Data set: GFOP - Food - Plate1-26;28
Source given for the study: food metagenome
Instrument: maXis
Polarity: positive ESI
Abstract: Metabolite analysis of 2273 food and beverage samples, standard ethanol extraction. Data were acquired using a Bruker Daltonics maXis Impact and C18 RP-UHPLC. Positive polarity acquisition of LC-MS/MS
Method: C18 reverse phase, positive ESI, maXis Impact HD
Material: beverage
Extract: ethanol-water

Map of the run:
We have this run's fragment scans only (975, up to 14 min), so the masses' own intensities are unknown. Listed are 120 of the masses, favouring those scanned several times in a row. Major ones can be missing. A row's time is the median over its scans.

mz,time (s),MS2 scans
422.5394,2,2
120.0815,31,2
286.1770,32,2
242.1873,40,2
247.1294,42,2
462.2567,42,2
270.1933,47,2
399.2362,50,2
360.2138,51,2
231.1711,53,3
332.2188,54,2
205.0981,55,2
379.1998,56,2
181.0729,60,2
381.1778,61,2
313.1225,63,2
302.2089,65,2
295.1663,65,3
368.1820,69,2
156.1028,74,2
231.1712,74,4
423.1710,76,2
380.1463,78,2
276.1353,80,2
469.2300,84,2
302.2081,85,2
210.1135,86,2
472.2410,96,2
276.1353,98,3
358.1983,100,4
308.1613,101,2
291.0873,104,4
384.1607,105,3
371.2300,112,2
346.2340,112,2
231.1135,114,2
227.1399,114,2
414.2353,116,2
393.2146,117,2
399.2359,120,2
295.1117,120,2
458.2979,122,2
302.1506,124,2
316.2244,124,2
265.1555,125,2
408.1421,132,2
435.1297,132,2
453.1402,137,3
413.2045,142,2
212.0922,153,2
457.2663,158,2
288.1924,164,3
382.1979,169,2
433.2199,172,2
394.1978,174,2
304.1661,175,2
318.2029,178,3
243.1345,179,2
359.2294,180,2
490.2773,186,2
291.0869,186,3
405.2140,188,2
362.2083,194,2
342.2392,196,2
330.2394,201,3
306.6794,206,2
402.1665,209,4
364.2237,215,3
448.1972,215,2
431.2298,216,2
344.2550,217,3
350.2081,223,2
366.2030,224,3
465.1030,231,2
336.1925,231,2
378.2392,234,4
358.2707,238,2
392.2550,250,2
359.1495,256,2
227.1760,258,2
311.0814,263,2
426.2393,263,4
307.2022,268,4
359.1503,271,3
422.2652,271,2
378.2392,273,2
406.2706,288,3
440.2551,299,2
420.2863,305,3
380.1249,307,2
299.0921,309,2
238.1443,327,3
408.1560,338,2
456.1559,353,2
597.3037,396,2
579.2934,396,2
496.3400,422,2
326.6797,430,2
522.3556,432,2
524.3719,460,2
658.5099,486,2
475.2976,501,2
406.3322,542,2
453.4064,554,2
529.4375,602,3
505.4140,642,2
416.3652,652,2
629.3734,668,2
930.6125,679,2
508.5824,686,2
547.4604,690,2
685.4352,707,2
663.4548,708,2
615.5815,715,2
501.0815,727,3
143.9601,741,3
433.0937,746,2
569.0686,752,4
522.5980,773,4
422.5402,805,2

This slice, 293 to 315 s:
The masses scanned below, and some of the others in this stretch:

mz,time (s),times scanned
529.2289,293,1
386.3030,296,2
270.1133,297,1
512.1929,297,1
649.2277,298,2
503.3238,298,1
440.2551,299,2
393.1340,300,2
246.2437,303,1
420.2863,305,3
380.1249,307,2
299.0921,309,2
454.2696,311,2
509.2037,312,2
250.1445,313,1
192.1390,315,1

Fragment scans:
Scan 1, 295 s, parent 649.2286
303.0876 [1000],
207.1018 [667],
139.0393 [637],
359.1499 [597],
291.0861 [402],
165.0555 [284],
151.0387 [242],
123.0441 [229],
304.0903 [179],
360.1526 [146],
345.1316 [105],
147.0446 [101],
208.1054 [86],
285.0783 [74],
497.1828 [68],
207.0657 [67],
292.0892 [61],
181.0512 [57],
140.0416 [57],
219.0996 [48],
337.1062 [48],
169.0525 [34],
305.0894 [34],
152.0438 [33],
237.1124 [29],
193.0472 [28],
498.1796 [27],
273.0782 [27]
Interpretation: Candidate ion formulas, none certain: C27H41N2O14S+ 0.15.

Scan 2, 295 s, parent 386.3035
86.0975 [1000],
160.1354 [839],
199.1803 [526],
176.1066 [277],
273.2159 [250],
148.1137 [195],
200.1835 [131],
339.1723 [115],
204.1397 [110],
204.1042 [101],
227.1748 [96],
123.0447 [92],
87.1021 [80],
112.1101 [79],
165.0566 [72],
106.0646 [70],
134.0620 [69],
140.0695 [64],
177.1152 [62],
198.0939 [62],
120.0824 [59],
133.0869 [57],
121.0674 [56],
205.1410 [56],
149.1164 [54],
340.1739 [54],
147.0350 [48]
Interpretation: By mass alone: 148.1137 C10H14N+, 133.0869 C6H13O3+, 86.0975 C5H12N+.

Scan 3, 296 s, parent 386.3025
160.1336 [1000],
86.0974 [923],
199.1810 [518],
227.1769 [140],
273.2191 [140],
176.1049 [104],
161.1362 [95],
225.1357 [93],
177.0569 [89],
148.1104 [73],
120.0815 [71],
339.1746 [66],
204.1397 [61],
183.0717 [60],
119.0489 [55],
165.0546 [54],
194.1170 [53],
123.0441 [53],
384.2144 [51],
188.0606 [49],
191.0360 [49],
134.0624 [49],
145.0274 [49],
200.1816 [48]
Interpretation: Likely formula C20H39N3O4 ([M+H]+, ion C20H40N3O4+). Estimated probability 0.94.
Peak assignments: 86.0974 = C5H12N+; 119.0489 = C8H7O+; 123.0441 = C7H7O2+; 160.1336 = C8H18NO2+; 165.0546 = C9H9O3+; 199.1810 = C11H23N2O+; 204.1397 = C13H18NO+; 227.1769 = C12H23N2O2+; 273.2191 = C14H29N2O3+

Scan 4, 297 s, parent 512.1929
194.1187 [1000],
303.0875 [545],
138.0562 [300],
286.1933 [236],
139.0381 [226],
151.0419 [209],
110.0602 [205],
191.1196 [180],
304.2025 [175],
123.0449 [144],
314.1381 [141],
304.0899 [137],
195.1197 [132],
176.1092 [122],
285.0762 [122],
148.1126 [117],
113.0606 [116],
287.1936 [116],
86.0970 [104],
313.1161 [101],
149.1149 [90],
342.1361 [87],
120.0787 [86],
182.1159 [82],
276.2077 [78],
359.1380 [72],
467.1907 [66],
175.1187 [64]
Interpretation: By mass alone: 148.1126 C10H14N+, 138.0562 C7H8NO2+, 123.0449 C7H7O2+, 113.0606 C6H9O2+, 86.0970 C5H12N+.

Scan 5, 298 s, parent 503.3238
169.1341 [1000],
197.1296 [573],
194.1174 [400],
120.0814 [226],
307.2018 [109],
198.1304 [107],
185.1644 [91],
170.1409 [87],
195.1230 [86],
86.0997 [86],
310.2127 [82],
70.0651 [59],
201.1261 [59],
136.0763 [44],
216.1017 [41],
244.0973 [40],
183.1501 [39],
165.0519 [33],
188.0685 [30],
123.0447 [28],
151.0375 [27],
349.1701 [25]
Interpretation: By mass alone: 70.0651 C4H8N+.

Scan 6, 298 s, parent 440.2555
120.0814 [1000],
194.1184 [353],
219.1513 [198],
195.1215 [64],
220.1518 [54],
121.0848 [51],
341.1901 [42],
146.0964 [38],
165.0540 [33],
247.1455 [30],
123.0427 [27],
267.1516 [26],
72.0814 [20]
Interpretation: Likely formula C25H33N3O4 ([M+H]+, ion C25H34N3O4+). Estimated probability 0.97.
Peak assignments: 194.1184 = C11H16NO2+; 219.1513 = C13H19N2O+
Ranked candidates for C25H33N3O4 [M+H]+: CCOC(=O)C(Cc1ccccc1)NC(=O)C(NC(=O)C(N)Cc1ccccc1)C(C)C (in silico) 20%; other 80%

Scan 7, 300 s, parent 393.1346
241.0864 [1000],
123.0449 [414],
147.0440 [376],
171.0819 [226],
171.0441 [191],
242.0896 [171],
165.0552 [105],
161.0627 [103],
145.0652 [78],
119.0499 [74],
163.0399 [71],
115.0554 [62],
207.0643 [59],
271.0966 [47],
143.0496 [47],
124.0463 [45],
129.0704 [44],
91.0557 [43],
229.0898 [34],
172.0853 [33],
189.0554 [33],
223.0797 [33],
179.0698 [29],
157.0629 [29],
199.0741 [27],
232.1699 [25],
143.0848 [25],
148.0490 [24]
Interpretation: Likely formula C23H20O6 ([M+H]+, ion C23H21O6+). Estimated probability 0.97.
Peak assignments: 115.0554 = C9H7+; 119.0499 = C8H7O+; 123.0449 = C7H7O2+; 129.0704 = C10H9+; 143.0496 = C10H7O+; 145.0652 = C10H9O+; 147.0440 = C9H7O2+; 163.0399 = C9H7O3+; 165.0552 = C9H9O3+; 171.0441 = C11H7O2+; 171.0819 = C12H11O+; 241.0864 = C15H13O3+; 271.0966 = C16H15O4+
Ranked candidates for C23H20O6 [M+H]+: Oc1ccc(C2Oc3c(C=Cc4ccccc4)c(O)cc(O)c3CC2O)cc1O (in silico) 17%; other 83%

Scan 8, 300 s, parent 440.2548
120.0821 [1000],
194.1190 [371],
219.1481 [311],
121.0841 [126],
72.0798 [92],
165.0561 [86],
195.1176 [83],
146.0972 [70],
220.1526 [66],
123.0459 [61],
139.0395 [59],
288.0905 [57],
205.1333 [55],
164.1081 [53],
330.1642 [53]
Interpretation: Likely formula C25H33N3O4 ([M+H]+, ion C25H34N3O4+). Estimated probability 0.97.
Peak assignments: 139.0395 = C7H7O3+; 146.0972 = C10H12N+; 164.1081 = C10H14NO+; 165.0561 = C9H9O3+; 194.1190 = C11H16NO2+; 195.1176 = C15H15+; 205.1333 = C12H17N2O+
Ranked candidates for C25H33N3O4 [M+H]+: CCOC(=O)C(Cc1ccccc1)NC(=O)C(NC(=O)C(N)Cc1ccccc1)C(C)C (in silico) 20%; other 80%

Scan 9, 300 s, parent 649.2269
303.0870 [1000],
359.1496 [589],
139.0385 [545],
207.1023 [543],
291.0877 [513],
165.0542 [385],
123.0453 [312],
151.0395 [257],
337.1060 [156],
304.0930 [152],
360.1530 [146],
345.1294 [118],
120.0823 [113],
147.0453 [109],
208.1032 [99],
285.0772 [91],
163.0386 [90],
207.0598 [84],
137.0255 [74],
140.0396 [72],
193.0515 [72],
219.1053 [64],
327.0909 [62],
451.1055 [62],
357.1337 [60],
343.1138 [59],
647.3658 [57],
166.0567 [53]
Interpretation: By mass alone: 123.0453 C7H7O2+.

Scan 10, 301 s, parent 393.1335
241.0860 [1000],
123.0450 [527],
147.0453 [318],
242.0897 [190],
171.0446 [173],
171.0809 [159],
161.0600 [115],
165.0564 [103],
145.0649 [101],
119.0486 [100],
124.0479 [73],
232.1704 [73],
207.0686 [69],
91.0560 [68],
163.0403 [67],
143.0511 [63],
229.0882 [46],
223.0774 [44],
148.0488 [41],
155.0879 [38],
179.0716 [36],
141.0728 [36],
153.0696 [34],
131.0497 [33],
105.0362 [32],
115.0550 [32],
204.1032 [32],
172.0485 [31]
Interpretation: Likely formula C23H20O6 ([M+H]+, ion C23H21O6+). Estimated probability 0.97.
Peak assignments: 123.0450 = C7H7O2+; 145.0649 = C10H9O+; 147.0453 = C9H7O2+; 161.0600 = C10H9O2+; 163.0403 = C9H7O3+; 165.0564 = C9H9O3+; 171.0446 = C11H7O2+; 171.0809 = C12H11O+; 223.0774 = C15H11O2+; 229.0882 = C14H13O3+; 241.0860 = C15H13O3+
Ranked candidates for C23H20O6 [M+H]+: Oc1ccc(C2Oc3c(C=Cc4ccccc4)c(O)cc(O)c3CC2O)cc1O (in silico) 17%; other 83%

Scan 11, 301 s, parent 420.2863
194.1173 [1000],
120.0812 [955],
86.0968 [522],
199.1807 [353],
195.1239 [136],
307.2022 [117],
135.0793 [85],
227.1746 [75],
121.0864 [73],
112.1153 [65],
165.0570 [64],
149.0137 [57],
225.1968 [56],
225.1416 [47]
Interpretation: Likely formula C23H37N3O4 ([M+H]+, ion C23H38N3O4+). Estimated probability 0.99. Likely class: Polypeptides.
Peak assignments: 86.0968 = C5H12N+; 194.1173 = C11H16NO2+; 199.1807 = C11H23N2O+; 225.1968 = C13H25N2O+; 307.2022 = C17H27N2O3+
Ranked candidates for C23H37N3O4 [M+H]+: CCOC(=O)C(Cc1ccccc1)NC(=O)C(CC(C)C)NC(=O)C(N)CC(C)C (in silico) 11%; CCOC(=O)C(Cc1ccccc1)NC(=O)C(CC(C)C)NC(=O)C(N)C(C)CC (in silico) 4%; other 85%

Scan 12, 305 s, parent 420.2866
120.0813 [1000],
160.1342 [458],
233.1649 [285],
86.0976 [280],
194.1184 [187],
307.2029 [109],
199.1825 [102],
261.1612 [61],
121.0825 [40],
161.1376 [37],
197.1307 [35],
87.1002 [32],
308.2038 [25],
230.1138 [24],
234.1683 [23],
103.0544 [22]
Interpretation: Likely formula C23H37N3O4 ([M+H]+, ion C23H38N3O4+). Estimated probability 0.98.
Peak assignments: 86.0976 = C5H12N+; 160.1342 = C8H18NO2+; 194.1184 = C11H16NO2+; 199.1825 = C11H23N2O+; 233.1649 = C14H21N2O+; 261.1612 = C15H21N2O2+; 307.2029 = C17H27N2O3+

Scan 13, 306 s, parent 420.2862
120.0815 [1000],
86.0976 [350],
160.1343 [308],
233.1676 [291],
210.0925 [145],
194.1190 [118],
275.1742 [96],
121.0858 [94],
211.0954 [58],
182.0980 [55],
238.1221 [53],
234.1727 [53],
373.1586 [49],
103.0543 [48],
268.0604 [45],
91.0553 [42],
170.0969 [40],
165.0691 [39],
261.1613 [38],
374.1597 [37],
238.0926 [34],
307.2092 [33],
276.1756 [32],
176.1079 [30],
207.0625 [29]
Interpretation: Likely formula C23H37N3O4 ([M+H]+, ion C23H38N3O4+). Estimated probability 0.95. Likely class: Polypeptides.
Peak assignments: 86.0976 = C5H12N+; 91.0553 = C7H7+; 103.0543 = C8H7+; 160.1343 = C8H18NO2+; 170.0969 = C12H12N+; 182.0980 = C13H12N+; 194.1190 = C11H16NO2+; 210.0925 = C14H12NO+

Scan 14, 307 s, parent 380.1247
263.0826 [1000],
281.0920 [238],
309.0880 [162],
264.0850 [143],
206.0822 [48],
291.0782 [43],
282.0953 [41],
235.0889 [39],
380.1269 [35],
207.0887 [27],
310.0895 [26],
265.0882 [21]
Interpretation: Likely formula C20H17N3O5 ([M+H]+, ion C20H18N3O5+). Estimated probability 0.96.
Peak assignments: 206.0822 = C11H12NO3+; 263.0826 = C16H11N2O2+; 281.0920 = C16H13N2O3+ (loss of C4H5NO2); 291.0782 = C17H11N2O3+ (loss of C3H7NO2); 309.0880 = C17H13N2O4+ (loss of C3H5NO); 380.1269 = C20H18N3O5+ precursor
Ranked candidates for C20H17N3O5 [M+H]+: CC(NC(=O)c1cc2c([nH]c3ccccc32)c(-c2ccc(CO)o2)n1)C(=O)O (in silico) 20%; other 80%

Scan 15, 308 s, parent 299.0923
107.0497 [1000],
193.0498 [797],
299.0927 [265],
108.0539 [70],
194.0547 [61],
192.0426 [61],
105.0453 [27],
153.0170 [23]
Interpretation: Likely formula C17H14O5 ([M+H]+, ion C17H15O5+). Estimated probability 1.00.
Peak assignments: 107.0497 = C7H7O+; 193.0498 = C10H9O4+; 299.0927 = C17H15O5+ precursor

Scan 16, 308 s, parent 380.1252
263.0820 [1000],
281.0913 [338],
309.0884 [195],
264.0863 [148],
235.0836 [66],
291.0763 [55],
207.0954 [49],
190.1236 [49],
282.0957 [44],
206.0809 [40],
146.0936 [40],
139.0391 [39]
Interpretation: Likely formula C20H17N3O5 ([M+H]+, ion C20H18N3O5+). Estimated probability 0.96.
Peak assignments: 206.0809 = C11H12NO3+; 263.0820 = C16H11N2O2+; 291.0763 = C17H11N2O3+ (loss of C3H7NO2); 309.0884 = C17H13N2O4+ (loss of C3H5NO)
Ranked candidates for C20H17N3O5 [M+H]+: CC(NC(=O)c1cc2c([nH]c3ccccc32)c(-c2ccc(CO)o2)n1)C(=O)O (in silico) 20%; other 80%

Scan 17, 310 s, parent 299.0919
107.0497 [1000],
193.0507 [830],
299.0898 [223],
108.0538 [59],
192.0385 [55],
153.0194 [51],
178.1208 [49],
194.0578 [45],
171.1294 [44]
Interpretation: Likely formula C17H14O5 ([M+H]+, ion C17H15O5+). Estimated probability 1.00.
Peak assignments: 107.0497 = C7H7O+; 153.0194 = C7H5O4+; 193.0507 = C10H9O4+; 299.0898 = C17H15O5+ precursor

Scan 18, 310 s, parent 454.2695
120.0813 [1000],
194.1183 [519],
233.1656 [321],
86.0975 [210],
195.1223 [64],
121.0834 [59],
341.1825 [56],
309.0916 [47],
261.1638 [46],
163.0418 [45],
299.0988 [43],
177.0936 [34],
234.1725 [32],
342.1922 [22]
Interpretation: Likely formula C26H35N3O4 ([M+H]+, ion C26H36N3O4+). Estimated probability 0.98.
Peak assignments: 86.0975 = C5H12N+; 194.1183 = C11H16NO2+; 233.1656 = C14H21N2O+; 261.1638 = C20H21+
Ranked candidates for C26H35N3O4 [M+H]+: CCOC(=O)C(Cc1ccccc1)NC(=O)C(CC(C)C)NC(=O)C(N)Cc1ccccc1 (in silico) 9%; CCOC(=O)C(Cc1ccccc1)NC(=O)C(NC(=O)C(N)Cc1ccccc1)C(C)CC (in silico) 4%; other 87%

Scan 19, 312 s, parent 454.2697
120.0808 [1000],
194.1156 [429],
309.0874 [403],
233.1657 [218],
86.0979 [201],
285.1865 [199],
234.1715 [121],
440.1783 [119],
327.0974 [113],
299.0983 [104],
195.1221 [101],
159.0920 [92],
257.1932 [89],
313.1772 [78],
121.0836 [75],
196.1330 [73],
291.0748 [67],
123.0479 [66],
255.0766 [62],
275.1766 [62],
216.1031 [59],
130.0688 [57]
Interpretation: Best ion formula, uncertain: C26H36N3O4+. Estimated probability 0.51.
Peak assignments: 159.0920 = C10H11N2+; 194.1156 = C6H16N3O4+; 196.1330 = C11H18NO2+; 216.1031 = C13H14NO2+; 233.1657 = C14H21N2O+; 234.1715 = C11H24NO4+; 255.0766 = C14H11N2O3+; 275.1766 = C16H23N2O2+; 285.1865 = C19H25O2+
Ranked candidates for C26H35N3O4 [M+H]+: CCOC(=O)C(Cc1ccccc1)NC(=O)C(NC(=O)C(N)Cc1ccccc1)C(C)CC (in silico) 9%; CCC(C)C(NC(=O)C(N)Cc1ccccc1)C(=O)NC(CCc1ccccc1)C(=O)CO 4%; other 87%

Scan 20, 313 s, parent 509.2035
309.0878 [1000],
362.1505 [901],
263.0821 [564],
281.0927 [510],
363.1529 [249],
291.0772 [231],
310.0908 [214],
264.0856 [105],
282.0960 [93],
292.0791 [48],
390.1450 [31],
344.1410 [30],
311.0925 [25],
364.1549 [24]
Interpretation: Likely formula C26H28N4O7 ([M+H]+, ion C26H29N4O7+). Estimated probability 0.82.
Peak assignments: 263.0821 = C16H11N2O2+; 281.0927 = C16H13N2O3+; 291.0772 = C17H11N2O3+; 309.0878 = C17H13N2O4+; 362.1505 = C21H20N3O3+
Ranked candidates for C26H28N4O7 [M+H]+: CC(C)C(NC(=O)CN1C(=O)c2ccccc2N2C(=O)c3ccccc3C12)C(=O)NC(C(=O)O)C(C)O (in silico) 11%; CC(C)C(NC(=O)c1cc2c([nH]c3ccccc32)c(-c2ccc(CO)o2)n1)C(=O)NC(C(=O)O)C(C)O (in silico) 3%; other 86%

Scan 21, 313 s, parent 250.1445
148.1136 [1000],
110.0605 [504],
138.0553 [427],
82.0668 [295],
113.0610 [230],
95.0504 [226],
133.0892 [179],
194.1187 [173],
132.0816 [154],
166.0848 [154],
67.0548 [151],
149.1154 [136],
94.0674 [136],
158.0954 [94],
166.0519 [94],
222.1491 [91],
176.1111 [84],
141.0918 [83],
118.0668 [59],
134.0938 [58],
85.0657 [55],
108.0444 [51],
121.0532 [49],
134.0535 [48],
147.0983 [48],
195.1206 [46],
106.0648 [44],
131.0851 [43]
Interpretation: Composition C14H20NO3+; not identified further. Estimated probability 0.98.
Peak assignments: 67.0548 = C5H7+; 85.0657 = C5H9O+; 95.0504 = C6H7O+; 106.0648 = C7H8N+; 108.0444 = C6H6NO+; 110.0605 = C6H8NO+; 113.0610 = C6H9O2+; 132.0816 = C9H10N+; 133.0892 = C9H11N+•; 138.0553 = C7H8NO2+; 141.0918 = C8H13O2+; 148.1136 = C10H14N+; 194.1187 = C11H16NO2+ (loss of C3H4O); 222.1491 = C13H20NO2+ (loss of CO)

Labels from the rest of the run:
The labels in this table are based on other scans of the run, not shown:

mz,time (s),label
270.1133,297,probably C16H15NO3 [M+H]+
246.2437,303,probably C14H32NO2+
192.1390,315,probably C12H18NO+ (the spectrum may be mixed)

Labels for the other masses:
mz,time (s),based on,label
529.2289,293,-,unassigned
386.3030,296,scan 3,probably C20H39N3O4 [M+H]+
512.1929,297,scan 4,unassigned
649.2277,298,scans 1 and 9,unassigned
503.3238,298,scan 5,unassigned
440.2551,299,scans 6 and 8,probably C25H33N3O4 [M+H]+
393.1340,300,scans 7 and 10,probably C23H20O6 [M+H]+
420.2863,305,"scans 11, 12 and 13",probably C23H37N3O4 [M+H]+
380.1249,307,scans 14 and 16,probably C20H17N3O5 [M+H]+
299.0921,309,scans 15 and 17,probably C17H14O5 [M+H]+
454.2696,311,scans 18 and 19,probably C26H35N3O4 [M+H]+
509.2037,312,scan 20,probably C26H28N4O7 [M+H]+
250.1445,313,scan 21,C14H20NO3+